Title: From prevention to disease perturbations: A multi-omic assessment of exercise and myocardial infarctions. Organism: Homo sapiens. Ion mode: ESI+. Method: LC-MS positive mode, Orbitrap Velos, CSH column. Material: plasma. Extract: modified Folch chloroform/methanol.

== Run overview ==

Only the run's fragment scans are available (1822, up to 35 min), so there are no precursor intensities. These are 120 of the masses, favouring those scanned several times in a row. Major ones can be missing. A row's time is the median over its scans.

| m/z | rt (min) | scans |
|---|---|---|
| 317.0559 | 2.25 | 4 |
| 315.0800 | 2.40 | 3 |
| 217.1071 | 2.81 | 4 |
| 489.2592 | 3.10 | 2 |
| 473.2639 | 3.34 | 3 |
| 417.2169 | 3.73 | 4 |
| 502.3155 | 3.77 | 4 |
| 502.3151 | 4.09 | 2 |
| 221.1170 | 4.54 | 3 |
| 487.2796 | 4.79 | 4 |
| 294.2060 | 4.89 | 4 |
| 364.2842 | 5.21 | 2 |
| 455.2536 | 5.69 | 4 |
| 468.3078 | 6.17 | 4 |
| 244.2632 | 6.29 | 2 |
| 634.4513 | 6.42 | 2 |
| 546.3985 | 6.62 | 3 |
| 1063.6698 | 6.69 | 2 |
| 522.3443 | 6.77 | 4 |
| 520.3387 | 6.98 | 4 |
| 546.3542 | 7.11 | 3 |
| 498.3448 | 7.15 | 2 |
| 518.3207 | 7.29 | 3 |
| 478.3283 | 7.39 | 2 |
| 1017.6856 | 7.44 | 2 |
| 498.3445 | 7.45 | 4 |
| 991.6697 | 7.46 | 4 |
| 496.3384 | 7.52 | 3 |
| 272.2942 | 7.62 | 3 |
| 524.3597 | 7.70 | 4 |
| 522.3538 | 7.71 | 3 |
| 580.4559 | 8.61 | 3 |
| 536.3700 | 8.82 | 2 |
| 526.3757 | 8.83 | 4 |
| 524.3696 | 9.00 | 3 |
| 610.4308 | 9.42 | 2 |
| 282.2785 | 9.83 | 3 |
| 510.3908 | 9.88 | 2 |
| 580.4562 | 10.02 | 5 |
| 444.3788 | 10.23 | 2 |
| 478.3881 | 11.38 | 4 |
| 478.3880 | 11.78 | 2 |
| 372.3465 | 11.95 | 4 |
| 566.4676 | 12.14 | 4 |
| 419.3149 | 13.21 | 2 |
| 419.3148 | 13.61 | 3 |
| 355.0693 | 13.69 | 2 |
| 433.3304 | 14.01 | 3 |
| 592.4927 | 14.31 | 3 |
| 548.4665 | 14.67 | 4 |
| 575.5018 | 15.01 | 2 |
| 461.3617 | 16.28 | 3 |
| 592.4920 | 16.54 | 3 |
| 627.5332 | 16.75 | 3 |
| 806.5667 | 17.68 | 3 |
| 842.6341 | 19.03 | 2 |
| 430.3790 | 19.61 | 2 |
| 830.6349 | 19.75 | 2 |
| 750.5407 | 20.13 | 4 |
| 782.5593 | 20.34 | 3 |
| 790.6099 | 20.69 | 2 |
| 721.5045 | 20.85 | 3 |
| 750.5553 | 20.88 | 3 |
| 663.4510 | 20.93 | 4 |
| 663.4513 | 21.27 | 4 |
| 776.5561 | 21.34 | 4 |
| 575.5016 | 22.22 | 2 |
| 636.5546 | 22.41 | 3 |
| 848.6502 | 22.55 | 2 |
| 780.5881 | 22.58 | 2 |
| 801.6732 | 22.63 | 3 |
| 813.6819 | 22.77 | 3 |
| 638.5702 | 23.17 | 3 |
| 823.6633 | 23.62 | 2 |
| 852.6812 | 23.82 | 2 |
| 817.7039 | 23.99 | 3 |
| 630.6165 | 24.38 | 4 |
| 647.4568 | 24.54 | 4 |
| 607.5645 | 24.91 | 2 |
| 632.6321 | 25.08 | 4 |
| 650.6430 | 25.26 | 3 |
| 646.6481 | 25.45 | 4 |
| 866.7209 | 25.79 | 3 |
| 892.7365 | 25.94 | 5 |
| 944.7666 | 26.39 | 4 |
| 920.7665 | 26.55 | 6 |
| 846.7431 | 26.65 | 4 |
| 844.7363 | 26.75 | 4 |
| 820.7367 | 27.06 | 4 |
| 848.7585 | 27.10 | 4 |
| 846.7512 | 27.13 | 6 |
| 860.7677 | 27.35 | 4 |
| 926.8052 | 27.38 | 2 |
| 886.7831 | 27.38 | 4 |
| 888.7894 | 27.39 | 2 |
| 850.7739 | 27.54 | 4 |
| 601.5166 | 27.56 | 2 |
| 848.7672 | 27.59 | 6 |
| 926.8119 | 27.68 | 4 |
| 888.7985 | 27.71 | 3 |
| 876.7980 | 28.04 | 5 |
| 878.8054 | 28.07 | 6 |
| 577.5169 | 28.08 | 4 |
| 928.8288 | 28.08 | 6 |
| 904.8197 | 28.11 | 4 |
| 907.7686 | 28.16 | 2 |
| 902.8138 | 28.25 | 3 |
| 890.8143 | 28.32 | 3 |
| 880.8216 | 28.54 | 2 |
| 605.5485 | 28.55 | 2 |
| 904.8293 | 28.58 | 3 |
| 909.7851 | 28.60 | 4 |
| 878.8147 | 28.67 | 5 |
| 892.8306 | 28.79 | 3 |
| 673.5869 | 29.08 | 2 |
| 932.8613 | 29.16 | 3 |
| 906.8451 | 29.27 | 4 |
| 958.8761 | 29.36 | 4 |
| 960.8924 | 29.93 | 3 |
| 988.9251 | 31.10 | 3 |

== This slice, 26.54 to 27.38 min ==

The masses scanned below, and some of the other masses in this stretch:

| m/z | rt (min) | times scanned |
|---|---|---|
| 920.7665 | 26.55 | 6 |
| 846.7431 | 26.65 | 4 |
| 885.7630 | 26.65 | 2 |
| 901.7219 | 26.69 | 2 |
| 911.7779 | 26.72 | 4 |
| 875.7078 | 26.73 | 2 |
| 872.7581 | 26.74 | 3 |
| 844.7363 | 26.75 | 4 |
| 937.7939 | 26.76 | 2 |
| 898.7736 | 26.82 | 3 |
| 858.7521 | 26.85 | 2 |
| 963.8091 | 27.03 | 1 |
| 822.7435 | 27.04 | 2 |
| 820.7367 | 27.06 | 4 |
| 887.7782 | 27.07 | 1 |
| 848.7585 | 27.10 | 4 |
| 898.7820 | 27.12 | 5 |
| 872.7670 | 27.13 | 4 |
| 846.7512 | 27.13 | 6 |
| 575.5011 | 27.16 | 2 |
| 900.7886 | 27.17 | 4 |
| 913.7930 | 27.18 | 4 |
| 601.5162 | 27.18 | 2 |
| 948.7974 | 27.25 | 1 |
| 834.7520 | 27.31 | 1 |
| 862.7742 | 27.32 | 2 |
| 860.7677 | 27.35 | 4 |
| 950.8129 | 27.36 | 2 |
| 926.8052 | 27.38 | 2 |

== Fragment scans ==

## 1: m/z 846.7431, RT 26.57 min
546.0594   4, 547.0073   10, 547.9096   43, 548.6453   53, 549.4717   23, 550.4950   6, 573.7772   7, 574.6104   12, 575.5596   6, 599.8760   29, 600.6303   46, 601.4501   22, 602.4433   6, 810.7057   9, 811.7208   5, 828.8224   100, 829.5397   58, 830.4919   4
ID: Best ion formula, uncertain: C53H98NO6+. The selected precursor is its M+2 isotope peak.

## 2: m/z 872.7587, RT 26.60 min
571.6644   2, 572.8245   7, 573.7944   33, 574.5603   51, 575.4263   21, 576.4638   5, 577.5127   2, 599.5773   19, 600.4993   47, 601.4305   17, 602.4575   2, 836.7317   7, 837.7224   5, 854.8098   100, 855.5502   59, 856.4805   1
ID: Best ion formula, uncertain: C55H100NO6+. The selected precursor is its M+2 isotope peak.

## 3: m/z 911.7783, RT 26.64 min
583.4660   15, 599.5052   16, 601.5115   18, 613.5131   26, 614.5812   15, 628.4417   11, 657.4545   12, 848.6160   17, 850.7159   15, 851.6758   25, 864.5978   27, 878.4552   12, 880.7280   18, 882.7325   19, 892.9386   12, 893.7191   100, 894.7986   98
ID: Best ion formula, uncertain: C57H103N2O6+. Another ion of the same compound would help confirm this.

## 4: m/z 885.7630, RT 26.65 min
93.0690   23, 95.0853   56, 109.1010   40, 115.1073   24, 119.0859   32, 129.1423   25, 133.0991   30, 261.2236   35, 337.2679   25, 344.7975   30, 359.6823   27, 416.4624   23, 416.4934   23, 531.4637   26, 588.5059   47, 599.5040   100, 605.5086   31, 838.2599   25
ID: Best ion formula, uncertain: C55H101N2O6+. Another ion of the same compound would help confirm this.
Peak assignments:
- 93.0690 C7H9+
- 95.0853 C7H11+
- 109.1010 C8H13+
- 119.0859 C9H11+
- 337.2679 C16H37N2O5+
- 599.5040 C39H67O4+

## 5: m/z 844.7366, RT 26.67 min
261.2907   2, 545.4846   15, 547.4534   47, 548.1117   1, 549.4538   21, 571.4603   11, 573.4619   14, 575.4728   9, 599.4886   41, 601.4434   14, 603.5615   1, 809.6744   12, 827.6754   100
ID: Ion formula C53H98NO6+; adduct and structure open. This scan alone may not settle the call. Some main peaks are unassigned, so the spectrum may be mixed.

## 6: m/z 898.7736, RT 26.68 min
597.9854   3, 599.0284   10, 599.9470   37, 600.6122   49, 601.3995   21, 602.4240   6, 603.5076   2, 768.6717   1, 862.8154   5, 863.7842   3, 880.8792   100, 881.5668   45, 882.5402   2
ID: Best ion formula, uncertain: C57H102NO6+. The selected precursor is its M+2 isotope peak.

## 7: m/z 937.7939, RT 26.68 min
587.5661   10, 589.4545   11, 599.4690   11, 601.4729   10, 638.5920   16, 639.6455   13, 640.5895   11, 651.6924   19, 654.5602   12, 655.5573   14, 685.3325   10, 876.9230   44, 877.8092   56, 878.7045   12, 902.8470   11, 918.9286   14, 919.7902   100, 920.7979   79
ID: Best ion formula, uncertain: C59H105N2O6+. Another ion of the same compound would help confirm this.

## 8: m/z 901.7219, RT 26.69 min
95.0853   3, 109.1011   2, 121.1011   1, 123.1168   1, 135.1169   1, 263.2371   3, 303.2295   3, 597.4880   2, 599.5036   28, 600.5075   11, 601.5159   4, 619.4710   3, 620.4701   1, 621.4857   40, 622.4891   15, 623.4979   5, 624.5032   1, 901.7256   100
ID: Best ion formula, uncertain: C57H98NaO6+.
Peak assignments:
- 95.0853 C7H11+
- 109.1011 C8H13+
- 263.2371 C18H31O+
- 303.2295 C18H32NaO2+
- 597.4880 C39H65O4+
- 599.5036 C39H67O4+
- 623.4979 C39H68NaO4+
- 901.7256 C57H98NaO6+ (precursor)

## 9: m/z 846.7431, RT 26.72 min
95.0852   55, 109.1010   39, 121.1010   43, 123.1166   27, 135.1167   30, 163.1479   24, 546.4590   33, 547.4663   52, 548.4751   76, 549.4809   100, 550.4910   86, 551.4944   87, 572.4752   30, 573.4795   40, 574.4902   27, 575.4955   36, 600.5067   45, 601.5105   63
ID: Ion formula C53H98NO6+; adduct and structure open. The selected precursor is its M+2 isotope peak.

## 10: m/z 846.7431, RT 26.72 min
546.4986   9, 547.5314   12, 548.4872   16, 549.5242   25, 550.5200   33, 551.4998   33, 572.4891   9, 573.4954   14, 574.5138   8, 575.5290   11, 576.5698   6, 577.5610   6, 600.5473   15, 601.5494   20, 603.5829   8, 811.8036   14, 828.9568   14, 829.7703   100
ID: Best ion formula, uncertain: C53H98NO6+. The selected precursor is its M+2 isotope peak.

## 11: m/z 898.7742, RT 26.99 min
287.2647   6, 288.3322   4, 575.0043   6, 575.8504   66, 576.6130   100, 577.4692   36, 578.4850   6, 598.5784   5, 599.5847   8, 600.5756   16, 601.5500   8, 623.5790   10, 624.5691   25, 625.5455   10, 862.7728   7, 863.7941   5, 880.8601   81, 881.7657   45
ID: Best ion formula, uncertain: C57H102NO6+. The selected precursor is its M+2 isotope peak.

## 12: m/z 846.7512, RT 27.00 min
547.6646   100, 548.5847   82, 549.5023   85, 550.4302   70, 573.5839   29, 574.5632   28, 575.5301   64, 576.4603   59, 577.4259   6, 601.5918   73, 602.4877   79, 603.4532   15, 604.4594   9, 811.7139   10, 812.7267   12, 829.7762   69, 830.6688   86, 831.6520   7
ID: Best ion formula, uncertain: C53H100NO6+. This scan alone may not settle the call.

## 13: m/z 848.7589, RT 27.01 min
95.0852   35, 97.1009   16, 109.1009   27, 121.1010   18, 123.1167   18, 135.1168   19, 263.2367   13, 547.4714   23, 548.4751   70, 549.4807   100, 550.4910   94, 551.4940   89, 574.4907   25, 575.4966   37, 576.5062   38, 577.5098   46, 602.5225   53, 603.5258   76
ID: Ion formula C53H100NO6+; adduct and structure open. The selected precursor is its M+2 isotope peak.

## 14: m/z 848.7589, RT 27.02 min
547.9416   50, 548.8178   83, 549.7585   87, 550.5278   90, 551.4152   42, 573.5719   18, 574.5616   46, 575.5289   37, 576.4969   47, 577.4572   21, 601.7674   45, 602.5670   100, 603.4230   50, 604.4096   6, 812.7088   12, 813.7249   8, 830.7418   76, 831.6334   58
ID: Best ion formula, uncertain: C53H100NO6+. The selected precursor is its M+2 isotope peak.

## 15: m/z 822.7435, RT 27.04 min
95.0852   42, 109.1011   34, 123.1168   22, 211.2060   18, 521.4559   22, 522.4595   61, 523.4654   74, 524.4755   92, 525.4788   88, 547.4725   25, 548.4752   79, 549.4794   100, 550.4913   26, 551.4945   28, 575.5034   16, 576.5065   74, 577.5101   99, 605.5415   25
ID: Ion formula C51H98NO6+; adduct and structure open. The selected precursor is its M+2 isotope peak.

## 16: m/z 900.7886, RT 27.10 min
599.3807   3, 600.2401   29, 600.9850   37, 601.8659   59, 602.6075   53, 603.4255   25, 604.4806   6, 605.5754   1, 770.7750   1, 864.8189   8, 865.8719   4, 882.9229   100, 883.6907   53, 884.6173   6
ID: Ion formula C57H104NO6+; adduct and structure open. The selected precursor is its M+2 isotope peak.

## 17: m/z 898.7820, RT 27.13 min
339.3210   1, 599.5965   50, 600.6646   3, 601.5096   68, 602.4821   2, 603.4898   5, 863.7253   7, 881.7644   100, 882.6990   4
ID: Ion formula C57H104NO6+; adduct and structure open. This scan alone may not settle the call.

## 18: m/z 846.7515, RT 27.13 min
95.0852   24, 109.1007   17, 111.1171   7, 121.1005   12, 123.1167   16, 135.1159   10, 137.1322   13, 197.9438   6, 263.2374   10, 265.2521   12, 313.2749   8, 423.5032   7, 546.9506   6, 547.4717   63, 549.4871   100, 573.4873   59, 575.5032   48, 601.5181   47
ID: Level 3: TG 50:3 | C53H96O6 | [M+NH4]+.
Peak assignments:
- 95.0852 C7H11+
- 109.1007 C8H13+
- 111.1171 C8H15+
- 121.1005 C9H13+
- 123.1167 C9H15+
- 135.1159 C10H15+
- 137.1322 C10H17+
- 263.2374 C18H31O+
- 265.2521 C18H33O+
- 547.4717 C35H63O4+
- 549.4871 C35H65O4+
- 573.4873 C37H65O4+
- 575.5032 C37H67O4+
- 601.5181 C39H69O4+

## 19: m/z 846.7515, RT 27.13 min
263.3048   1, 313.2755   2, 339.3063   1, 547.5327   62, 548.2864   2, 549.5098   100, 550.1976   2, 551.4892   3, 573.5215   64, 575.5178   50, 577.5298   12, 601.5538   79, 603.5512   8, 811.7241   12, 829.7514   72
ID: Best ion formula, uncertain: C53H100NO6+.
Peak assignments:
- 573.5215 C38H69O3+
- 601.5538 C40H73O3+
- 829.7514 C53H99NO5+•

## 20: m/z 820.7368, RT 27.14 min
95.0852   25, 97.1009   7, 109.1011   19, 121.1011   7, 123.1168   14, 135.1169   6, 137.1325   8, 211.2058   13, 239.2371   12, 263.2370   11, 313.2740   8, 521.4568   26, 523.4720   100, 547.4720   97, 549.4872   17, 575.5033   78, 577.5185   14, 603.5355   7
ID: Lipid: TG 48:2 (C51H94O6, [M+NH4]+).
Peak assignments:
- 95.0852 C7H11+
- 97.1009 C7H13+
- 109.1011 C8H13+
- 121.1011 C9H13+
- 123.1168 C9H15+
- 135.1169 C10H15+
- 137.1325 C10H17+
- 211.2058 C14H27O+
- 239.2371 C16H31O+
- 263.2370 C18H31O+
- 313.2740 C19H37O3+
- 521.4568 C33H61O4+
- 523.4720 C33H63O4+
- 547.4720 C35H63O4+
- 549.4872 C35H65O4+
- 575.5033 C37H67O4+
- 577.5185 C37H69O4+
- 603.5355 C39H71O4+

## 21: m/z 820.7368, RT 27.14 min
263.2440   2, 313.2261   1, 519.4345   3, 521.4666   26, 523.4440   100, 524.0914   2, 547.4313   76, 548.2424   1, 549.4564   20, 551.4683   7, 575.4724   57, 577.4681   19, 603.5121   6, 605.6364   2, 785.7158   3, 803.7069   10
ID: Ion formula C51H98NO6+; adduct and structure open. This scan alone may not settle the call. Some main peaks are unassigned, so the spectrum may be mixed.

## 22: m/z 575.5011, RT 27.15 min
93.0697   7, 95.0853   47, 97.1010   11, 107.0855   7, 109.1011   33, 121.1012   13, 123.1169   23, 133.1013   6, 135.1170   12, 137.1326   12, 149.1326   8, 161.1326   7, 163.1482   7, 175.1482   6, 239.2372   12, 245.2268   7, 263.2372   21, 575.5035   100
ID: Ion formula C37H67O4+; adduct and structure open. Class: Glycerolipids.
Peak assignments:
- 93.0697 C7H9+
- 95.0853 C7H11+
- 97.1010 C7H13+
- 107.0855 C8H11+
- 109.1011 C8H13+
- 121.1012 C9H13+
- 123.1169 C9H15+
- 133.1013 C10H13+
- 135.1170 C10H15+
- 137.1326 C10H17+
- 149.1326 C11H17+
- 161.1326 C12H17+
- 163.1482 C12H19+
- 175.1482 C13H19+
- 239.2372 C16H31O+
- 245.2268 C18H29+
- 263.2372 C18H31O+
- 575.5035 C37H67O4+ (precursor)

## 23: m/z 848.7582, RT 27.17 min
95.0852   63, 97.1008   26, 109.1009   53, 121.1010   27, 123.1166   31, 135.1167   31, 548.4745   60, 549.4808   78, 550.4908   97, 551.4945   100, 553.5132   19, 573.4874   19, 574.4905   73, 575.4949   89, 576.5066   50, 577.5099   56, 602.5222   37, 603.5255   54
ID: Best ion formula, uncertain: C53H100NO6+. The selected precursor is its M+2 isotope peak.

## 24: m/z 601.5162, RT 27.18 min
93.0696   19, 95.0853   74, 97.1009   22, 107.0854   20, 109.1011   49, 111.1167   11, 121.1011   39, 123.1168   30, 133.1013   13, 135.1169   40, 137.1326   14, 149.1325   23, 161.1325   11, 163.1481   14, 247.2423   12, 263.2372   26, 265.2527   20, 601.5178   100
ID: Likely formula C39H70O5 ([M+H-H2O]+, ion C39H69O4+).
Peak assignments:
- 93.0696 C7H9+
- 95.0853 C7H11+
- 97.1009 C7H13+
- 107.0854 C8H11+
- 109.1011 C8H13+
- 111.1167 C8H15+
- 121.1011 C9H13+
- 123.1168 C9H15+
- 133.1013 C10H13+
- 135.1169 C10H15+
- 137.1326 C10H17+
- 149.1325 C11H17+
- 161.1325 C12H17+
- 163.1481 C12H19+
- 247.2423 C18H31+
- 263.2372 C18H31O+
- 265.2527 C18H33O+
- 601.5178 C39H69O4+ (precursor)

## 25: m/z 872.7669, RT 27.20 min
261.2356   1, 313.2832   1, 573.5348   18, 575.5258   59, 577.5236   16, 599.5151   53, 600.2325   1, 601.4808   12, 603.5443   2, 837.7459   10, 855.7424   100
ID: Best ion formula, uncertain: C55H102NO6+.
Peak assignments:
- 575.5258 C34H71O6+
- 601.4808 C38H65O5+
- 855.7424 C55H99O6+ (NH3 lost)

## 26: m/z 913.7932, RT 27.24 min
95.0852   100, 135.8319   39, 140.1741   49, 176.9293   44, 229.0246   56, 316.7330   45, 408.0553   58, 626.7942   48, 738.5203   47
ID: Ion formula C57H105N2O6+; adduct and structure open. Another ion of the same compound would help confirm this.

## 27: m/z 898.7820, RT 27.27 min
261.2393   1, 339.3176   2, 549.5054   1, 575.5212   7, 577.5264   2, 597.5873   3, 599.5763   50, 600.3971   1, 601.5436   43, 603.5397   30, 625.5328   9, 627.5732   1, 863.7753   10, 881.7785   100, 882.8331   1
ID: Ion formula C57H104NO6+; adduct and structure open. Class: Glycerolipids. This scan alone may not settle the call.
Peak assignments:
- 599.5763 C41H75O2+
- 601.5436 C39H71NO3+•
- 863.7753 C57H101NO4+•
- 881.7785 C57H103NO5+•

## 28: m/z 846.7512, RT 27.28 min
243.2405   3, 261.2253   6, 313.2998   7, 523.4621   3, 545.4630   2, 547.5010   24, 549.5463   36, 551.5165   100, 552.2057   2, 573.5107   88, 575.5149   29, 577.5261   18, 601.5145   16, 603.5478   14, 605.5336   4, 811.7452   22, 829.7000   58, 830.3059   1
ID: Ion formula C53H100NO6+; adduct and structure open. This scan alone may not settle the call.

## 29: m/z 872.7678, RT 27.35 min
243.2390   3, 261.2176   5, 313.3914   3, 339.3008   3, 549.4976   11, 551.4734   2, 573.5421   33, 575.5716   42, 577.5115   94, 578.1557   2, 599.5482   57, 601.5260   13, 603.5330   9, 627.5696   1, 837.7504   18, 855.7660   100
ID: Ion formula C55H102NO6+; adduct and structure open. Class: Glycerolipids.
Peak assignments:
- 573.5421 C35H73O5+
- 603.5330 C39H71O4+
- 855.7660 C55H101NO5+•

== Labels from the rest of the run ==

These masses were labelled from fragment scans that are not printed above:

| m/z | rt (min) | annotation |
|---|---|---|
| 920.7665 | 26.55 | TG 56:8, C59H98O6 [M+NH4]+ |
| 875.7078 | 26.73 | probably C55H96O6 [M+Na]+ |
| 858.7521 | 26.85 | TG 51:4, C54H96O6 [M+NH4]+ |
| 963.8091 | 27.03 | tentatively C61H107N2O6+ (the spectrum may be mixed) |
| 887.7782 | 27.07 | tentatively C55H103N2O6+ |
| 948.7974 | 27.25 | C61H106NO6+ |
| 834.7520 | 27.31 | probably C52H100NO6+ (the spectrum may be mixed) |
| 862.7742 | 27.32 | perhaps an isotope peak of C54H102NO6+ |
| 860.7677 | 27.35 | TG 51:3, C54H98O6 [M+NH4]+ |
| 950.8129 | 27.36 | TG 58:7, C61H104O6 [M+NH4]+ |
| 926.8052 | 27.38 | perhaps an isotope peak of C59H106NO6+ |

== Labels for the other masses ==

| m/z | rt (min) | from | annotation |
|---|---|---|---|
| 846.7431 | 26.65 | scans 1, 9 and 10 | perhaps an isotope peak of C53H98NO6+ |
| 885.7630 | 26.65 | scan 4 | tentatively C55H101N2O6+ |
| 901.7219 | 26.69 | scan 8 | tentatively C57H98NaO6+ |
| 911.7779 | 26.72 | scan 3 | tentatively C57H103N2O6+ |
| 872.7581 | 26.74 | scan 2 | perhaps an isotope peak of C55H100NO6+ |
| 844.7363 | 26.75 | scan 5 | probably C53H98NO6+ (the spectrum may be mixed) |
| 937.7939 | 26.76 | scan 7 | tentatively C59H105N2O6+ |
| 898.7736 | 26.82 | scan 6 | perhaps an isotope peak of C57H102NO6+ |
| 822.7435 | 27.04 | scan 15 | perhaps an isotope peak of C51H98NO6+ |
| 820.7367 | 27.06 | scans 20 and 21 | TG 48:2, C51H94O6 [M+NH4]+ |
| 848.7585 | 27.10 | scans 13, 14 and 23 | perhaps an isotope peak of C53H100NO6+ |
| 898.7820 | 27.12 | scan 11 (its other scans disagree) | perhaps an isotope peak of C57H102NO6+ |
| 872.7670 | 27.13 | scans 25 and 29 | tentatively C55H102NO6+ |
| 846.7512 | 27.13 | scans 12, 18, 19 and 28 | TG 50:3, C53H96O6 [M+NH4]+ |
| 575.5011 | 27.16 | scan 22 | C37H67O4+ |
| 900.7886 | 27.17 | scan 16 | perhaps an isotope peak of C57H104NO6+ |
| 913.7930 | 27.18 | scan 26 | probably C57H105N2O6+ |
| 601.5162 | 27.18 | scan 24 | probably C39H70O5 [M+H-H2O]+ |